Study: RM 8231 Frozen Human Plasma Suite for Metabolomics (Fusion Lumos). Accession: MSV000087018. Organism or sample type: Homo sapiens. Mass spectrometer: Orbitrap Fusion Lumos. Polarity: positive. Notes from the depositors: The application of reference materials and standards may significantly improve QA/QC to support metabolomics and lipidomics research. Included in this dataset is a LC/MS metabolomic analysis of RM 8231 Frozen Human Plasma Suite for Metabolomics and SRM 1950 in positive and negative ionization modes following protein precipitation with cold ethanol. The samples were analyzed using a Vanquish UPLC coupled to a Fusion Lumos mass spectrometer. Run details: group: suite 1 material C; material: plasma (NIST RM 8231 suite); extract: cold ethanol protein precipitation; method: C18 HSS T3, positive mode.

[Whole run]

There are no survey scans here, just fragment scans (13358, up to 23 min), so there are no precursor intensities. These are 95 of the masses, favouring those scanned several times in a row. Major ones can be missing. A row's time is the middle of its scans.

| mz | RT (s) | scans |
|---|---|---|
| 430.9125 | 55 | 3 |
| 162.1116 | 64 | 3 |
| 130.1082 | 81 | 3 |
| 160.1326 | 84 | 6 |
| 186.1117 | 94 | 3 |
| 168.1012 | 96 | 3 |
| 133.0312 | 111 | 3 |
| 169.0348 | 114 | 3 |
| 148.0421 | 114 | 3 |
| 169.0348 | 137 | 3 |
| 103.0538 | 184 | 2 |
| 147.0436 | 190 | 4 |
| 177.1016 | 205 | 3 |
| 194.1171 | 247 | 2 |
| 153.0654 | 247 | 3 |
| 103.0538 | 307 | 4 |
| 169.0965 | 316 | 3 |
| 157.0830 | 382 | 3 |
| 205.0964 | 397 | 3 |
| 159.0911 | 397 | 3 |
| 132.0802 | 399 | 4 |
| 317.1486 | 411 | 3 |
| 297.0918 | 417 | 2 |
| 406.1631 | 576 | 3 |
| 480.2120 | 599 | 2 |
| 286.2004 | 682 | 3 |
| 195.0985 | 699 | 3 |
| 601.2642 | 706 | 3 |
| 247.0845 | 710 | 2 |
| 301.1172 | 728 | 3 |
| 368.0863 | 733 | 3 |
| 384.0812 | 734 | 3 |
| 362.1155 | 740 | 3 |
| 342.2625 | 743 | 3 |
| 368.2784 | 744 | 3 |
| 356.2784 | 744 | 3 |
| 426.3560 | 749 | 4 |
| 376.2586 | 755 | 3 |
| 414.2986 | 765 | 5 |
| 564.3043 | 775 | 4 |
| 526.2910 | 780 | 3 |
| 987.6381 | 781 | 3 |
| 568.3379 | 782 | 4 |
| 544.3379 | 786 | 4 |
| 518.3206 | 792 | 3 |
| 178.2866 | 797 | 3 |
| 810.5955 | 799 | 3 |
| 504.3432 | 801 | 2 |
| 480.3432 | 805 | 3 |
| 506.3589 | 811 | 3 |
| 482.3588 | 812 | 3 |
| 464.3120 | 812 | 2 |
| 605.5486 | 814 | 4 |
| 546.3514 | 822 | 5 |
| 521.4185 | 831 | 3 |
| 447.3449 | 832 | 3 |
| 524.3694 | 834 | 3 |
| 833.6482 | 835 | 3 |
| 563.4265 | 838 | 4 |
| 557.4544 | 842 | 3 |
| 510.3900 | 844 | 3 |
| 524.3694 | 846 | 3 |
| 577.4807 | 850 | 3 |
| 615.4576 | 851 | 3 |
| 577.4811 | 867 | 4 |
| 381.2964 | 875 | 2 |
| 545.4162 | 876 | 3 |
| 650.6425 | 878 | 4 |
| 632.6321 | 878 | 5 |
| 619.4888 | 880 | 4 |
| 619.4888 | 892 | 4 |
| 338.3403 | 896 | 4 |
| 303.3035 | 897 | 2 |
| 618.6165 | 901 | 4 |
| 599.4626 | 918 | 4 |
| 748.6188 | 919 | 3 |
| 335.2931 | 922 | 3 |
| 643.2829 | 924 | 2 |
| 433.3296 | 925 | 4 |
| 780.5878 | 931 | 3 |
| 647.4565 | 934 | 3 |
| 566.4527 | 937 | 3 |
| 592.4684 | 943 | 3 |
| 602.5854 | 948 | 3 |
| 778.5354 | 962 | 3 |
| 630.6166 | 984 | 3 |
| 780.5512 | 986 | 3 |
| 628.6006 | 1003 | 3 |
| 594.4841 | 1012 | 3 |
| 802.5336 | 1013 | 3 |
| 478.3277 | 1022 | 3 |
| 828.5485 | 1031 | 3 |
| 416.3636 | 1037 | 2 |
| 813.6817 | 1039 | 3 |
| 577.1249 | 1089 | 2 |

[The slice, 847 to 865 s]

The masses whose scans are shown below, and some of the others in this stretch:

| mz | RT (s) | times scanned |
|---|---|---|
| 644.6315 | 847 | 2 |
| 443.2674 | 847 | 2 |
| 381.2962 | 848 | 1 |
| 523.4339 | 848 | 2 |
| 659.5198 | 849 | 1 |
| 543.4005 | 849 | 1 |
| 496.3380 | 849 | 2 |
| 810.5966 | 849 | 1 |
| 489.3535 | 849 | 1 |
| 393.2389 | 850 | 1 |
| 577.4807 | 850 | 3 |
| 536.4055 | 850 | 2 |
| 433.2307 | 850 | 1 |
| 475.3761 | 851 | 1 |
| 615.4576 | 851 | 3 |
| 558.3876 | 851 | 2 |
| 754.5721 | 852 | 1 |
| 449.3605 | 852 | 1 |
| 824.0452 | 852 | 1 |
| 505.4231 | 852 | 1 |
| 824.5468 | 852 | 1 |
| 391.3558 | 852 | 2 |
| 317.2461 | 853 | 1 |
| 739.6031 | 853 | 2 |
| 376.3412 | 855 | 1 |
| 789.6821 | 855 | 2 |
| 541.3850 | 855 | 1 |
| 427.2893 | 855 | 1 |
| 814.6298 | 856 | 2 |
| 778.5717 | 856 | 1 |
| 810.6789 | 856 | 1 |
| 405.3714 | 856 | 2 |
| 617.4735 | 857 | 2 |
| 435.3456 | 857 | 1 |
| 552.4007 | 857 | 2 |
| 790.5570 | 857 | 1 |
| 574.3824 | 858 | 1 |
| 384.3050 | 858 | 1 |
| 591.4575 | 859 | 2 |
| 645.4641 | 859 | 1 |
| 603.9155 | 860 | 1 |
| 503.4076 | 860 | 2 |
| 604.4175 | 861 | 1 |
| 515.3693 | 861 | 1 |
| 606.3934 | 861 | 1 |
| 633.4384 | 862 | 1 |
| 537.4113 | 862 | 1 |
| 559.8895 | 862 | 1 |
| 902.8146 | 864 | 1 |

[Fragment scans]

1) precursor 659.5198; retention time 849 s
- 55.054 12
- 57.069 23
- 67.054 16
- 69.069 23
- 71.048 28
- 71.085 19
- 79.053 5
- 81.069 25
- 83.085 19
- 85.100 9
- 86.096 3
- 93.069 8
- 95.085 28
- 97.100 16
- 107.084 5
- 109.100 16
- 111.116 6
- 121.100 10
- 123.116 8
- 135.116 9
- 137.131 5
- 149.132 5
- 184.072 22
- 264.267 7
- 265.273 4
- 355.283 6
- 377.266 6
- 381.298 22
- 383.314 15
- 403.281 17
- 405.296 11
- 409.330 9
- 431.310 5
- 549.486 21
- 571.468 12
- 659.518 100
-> Low-mass fragments fit 95.085 C7H11+, 81.069 C6H9+, 71.048 C4H7O+, 69.069 C5H9+, 57.069 C4H9+.

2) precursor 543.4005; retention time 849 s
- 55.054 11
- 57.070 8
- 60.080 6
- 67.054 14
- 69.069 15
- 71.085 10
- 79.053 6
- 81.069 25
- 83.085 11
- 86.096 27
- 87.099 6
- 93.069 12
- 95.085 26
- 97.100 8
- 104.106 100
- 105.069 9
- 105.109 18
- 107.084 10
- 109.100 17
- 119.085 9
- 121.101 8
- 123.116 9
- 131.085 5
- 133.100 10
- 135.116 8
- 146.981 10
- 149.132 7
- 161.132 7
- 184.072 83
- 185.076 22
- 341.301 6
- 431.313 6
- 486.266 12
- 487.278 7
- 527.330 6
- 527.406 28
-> Low-mass fragments fit 109.100 C8H13+, 104.106 C5H14NO+, 95.085 C7H11+, 86.096 C5H12N+, 81.069 C6H9+. Commonly read as 104.106 (choline), though other structures fit.

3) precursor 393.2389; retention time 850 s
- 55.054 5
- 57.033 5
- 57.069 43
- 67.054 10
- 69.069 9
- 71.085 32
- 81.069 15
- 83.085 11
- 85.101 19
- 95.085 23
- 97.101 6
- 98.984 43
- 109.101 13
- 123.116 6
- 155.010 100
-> Fragments: 155.010 C3H8O5P+, 98.984 H4O4P+, 71.085 C5H11+, 57.069 C4H9+. The ion is C19H38O6P+. (p = 1.00) Class: Glycerophospholipids.

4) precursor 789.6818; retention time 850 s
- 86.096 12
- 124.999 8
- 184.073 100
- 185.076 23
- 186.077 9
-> Assigned ions: 184.073 C5H15NO4P+, 86.096 C5H12N+. C45H94N2O6P+; most likely C45H93N2O6P as [M+H]+. No structure assigned. (p = 0.95) Class: Sphingolipids.

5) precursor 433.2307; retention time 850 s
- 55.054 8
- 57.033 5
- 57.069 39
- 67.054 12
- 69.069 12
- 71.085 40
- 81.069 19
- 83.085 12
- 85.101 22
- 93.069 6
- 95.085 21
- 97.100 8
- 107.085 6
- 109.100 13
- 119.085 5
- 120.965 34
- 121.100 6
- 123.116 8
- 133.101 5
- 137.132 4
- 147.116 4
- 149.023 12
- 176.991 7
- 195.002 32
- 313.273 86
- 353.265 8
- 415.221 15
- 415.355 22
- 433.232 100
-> Low-mass fragments fit 95.085 C7H11+, 85.101 C6H13+, 81.069 C6H9+, 71.085 C5H11+, 57.069 C4H9+.

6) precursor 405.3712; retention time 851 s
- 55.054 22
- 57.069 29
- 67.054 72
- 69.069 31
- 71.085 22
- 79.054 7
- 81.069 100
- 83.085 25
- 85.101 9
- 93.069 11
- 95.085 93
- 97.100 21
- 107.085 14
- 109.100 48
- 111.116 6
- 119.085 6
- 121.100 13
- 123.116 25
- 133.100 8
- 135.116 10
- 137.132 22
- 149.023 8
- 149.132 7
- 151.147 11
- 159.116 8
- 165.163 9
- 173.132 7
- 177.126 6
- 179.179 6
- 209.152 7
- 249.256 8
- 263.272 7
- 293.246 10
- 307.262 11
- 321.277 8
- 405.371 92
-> Assigned product ions: 109.100 C8H13+, 95.085 C7H11+, 81.069 C6H9+, 69.069 C5H9+, 67.054 C5H7+, 57.069 C4H9+. The ion is C27H49O2+. (p = 0.92) Class: Fatty Acyls.

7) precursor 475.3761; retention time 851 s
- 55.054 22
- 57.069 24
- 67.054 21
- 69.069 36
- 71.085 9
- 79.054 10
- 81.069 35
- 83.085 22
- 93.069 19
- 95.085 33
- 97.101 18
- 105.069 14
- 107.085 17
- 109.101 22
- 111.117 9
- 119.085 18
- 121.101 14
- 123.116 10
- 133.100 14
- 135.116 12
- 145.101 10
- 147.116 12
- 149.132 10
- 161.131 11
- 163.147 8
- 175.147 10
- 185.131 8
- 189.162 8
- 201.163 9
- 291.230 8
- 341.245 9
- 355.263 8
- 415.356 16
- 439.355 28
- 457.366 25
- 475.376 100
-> Fragment formulas: 81.069 C6H9+, 69.069 C5H9+. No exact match. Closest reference: Panaxatriol, CC1(C)CCCC(C)(C2CCC3(C)C2C(O)CC2C4(C)CCC(O)C(C)(C)C4C(O)CC23C)O1 ([M+H-H2O]+ 459.3833), shifted by +15.9949 (+O). Ion formula C30H51O4+. The link is tentative.

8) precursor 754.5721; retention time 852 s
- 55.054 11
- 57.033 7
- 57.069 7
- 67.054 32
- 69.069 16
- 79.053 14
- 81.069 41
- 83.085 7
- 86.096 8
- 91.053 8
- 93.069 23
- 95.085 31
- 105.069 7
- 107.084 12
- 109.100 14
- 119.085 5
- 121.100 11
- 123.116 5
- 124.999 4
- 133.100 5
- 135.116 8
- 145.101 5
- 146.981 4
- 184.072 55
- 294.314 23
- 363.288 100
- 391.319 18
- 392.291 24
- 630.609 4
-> Assigned product ions: 363.288 C23H39O3+, 184.072 C5H15NO4P+, 81.069 C6H9+. The ion is C43H81NO7P+. (p = 1.00) Class: Glycerophospholipids.

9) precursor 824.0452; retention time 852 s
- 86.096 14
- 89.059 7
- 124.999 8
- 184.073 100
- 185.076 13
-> Low-mass fragments fit 89.059 C4H9O2+, 86.096 C5H12N+.

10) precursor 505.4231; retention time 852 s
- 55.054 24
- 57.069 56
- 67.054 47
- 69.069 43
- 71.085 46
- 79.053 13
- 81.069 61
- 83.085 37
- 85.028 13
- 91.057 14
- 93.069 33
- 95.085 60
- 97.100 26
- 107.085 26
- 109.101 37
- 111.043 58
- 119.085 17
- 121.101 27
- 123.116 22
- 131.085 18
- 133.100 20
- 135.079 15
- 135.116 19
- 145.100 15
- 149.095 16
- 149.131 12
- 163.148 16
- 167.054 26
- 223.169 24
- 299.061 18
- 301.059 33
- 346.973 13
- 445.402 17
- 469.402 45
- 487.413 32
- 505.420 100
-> Fragment formulas: 111.043 C6H7O2+, 95.085 C7H11+, 81.069 C6H9+. Best ion formula, uncertain: C32H57O4+. (p = 0.83)

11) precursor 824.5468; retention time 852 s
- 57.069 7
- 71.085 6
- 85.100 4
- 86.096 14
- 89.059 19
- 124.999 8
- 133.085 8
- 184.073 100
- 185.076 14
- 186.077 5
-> Low-mass fragments fit 133.085 C6H13O3+, 89.059 C4H9O2+, 86.096 C5H12N+, 71.085 C5H11+, 57.069 C4H9+. Commonly read as 89.059 (polyethylene glycol unit), though other structures fit.

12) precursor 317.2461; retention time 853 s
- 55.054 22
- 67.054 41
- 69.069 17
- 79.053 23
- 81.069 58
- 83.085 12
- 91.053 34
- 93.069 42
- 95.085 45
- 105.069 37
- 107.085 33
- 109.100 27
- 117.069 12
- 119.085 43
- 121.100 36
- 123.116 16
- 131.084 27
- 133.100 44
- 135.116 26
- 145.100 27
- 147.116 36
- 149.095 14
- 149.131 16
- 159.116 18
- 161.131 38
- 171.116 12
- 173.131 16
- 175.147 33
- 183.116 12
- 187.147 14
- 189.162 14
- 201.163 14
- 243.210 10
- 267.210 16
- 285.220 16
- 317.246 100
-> Assigned ions: 133.100 C10H13+, 119.085 C9H11+, 95.085 C7H11+, 93.069 C7H9+, 81.069 C6H9+, 67.054 C5H7+. The ion is C21H33O2+. (p = 1.00)

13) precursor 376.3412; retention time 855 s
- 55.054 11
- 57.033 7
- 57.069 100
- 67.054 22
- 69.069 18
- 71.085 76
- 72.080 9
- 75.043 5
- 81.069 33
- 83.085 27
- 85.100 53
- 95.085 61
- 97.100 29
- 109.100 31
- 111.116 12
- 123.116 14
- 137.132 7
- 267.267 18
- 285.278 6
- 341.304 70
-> Peaks explained: 341.304 C21H41O3+, 95.085 C7H11+, 85.100 C6H13+, 81.069 C6H9+, 71.085 C5H11+, 57.069 C4H9+. The ion is C21H46NO4+. (p = 1.00) Class: Glycerolipids.

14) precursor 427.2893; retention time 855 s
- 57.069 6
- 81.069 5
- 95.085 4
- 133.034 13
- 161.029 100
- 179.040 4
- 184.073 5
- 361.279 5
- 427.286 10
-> Low-mass fragments fit 81.069 C6H9+, 57.069 C4H9+.

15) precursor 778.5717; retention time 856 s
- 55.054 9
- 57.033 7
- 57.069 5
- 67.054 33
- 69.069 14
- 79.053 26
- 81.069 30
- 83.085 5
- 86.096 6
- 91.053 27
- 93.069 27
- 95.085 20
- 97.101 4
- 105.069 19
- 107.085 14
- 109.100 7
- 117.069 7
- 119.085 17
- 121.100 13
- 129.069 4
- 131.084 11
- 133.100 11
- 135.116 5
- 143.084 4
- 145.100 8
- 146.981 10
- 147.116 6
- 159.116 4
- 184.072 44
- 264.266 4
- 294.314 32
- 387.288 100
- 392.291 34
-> Fragment formulas: 387.288 C25H39O3+, 184.072 C5H15NO4P+. C45H81NO7P+; most likely C45H80NO7P as [M+H]+. No structure assigned. (p = 0.98) Class: Glycerophospholipids.

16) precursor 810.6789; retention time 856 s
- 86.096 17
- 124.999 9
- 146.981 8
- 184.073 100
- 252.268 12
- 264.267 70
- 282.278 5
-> Lipid: HexCer 18:1;O2/24:1 (C48H91NO8, [M+H]+).

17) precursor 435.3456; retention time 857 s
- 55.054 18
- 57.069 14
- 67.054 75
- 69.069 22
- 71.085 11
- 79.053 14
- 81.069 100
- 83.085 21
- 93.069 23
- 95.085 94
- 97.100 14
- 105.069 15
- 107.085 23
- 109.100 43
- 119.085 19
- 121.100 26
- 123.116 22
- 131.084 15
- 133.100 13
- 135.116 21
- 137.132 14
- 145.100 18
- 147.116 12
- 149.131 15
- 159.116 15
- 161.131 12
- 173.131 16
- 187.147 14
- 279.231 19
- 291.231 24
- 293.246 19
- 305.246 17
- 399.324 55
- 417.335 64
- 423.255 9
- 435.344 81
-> Fragment formulas: 417.335 C27H45O3+, 399.324 C27H43O2+, 109.100 C8H13+, 95.085 C7H11+, 81.069 C6H9+, 67.054 C5H7+. Level 3: related to the [M+H]+ ion of a known compound, CC(=O)OC(C)(C)C1CCC(C)(C2CCC3(C)C2CCC2C4(C)CCC(O)C(C)(C)C4CCC23C)O1, with -C5H8 (-68.0626 Da). That gives C27H46O4 ([M+H]+). The formula is firmer than the structure.

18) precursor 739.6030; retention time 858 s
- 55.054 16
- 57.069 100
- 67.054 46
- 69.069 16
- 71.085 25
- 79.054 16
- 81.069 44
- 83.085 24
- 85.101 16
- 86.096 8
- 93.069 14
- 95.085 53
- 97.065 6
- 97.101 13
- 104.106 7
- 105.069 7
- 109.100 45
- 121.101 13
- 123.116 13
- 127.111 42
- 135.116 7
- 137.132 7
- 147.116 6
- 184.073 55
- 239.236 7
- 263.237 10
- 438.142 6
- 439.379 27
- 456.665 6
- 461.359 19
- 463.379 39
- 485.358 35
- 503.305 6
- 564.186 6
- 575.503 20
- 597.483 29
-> Low-mass fragments fit 109.100 C8H13+, 95.085 C7H11+, 81.069 C6H9+, 67.054 C5H7+, 57.069 C4H9+.

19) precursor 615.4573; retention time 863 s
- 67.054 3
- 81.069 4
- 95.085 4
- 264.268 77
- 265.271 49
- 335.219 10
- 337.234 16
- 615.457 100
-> Best ion formula, uncertain: C36H64NaO6+. A better scan would help confirm this.

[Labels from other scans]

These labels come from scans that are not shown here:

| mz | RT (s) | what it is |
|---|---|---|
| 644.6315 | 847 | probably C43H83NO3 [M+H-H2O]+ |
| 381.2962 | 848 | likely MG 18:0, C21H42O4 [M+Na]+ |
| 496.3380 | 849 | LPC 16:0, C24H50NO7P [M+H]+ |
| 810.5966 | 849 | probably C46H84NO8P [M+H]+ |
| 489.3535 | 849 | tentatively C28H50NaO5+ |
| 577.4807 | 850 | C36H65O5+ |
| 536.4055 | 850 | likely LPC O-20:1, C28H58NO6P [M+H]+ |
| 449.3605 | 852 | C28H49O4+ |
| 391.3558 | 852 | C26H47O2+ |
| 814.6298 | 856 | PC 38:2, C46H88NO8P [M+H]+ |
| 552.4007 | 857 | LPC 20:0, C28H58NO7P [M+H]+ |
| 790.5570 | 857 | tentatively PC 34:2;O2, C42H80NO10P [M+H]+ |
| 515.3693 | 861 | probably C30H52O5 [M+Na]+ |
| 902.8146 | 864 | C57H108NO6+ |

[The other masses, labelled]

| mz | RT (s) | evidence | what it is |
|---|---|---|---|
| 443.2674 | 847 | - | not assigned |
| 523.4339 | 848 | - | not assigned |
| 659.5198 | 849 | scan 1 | not assigned |
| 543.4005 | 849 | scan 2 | not assigned |
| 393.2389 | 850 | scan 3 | C19H38O6P+ |
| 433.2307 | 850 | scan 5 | not assigned |
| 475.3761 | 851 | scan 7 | C30H51O4+ |
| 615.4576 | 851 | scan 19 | tentatively C36H64NaO6+ |
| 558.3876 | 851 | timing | probably [M+Na]+ of the molecule that gives 536.4055 (likely LPC O-20:1) |
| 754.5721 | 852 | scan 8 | C43H81NO7P+ |
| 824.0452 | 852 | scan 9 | not assigned |
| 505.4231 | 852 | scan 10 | tentatively C32H57O4+ |
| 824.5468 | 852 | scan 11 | not assigned |
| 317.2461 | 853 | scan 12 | C21H33O2+ |
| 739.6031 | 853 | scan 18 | not assigned |
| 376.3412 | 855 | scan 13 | C21H46NO4+ |
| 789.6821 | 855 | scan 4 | probably C45H93N2O6P [M+H]+ |
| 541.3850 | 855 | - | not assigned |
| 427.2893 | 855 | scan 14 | not assigned |
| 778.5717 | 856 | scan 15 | probably C45H80NO7P [M+H]+ |
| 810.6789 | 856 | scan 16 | HexCer 18:1;O2/24:1, C48H91NO8 [M+H]+ |
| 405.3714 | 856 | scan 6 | C27H49O2+ |
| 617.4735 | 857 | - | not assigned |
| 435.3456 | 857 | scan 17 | probably C27H46O4 [M+H]+ |
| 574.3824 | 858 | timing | probably [M+Na]+ of the molecule that gives 552.4007 (LPC 20:0) |
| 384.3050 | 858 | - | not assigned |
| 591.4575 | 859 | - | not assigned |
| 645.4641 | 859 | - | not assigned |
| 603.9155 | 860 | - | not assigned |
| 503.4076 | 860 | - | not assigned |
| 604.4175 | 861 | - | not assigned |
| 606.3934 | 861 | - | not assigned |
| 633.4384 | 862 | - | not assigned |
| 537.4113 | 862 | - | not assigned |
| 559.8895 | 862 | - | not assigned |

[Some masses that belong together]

- At 850 s, 2 masses probably come from one molecule, likely LPC O-20:1 (C28H58NO6P): 536.4055 [M+H]+ and 558.3876 [M+Na]+.
- At 857 s, 2 masses probably come from one molecule, LPC 20:0 (C28H58NO7P): 552.4007 [M+H]+ and 574.3824 [M+Na]+.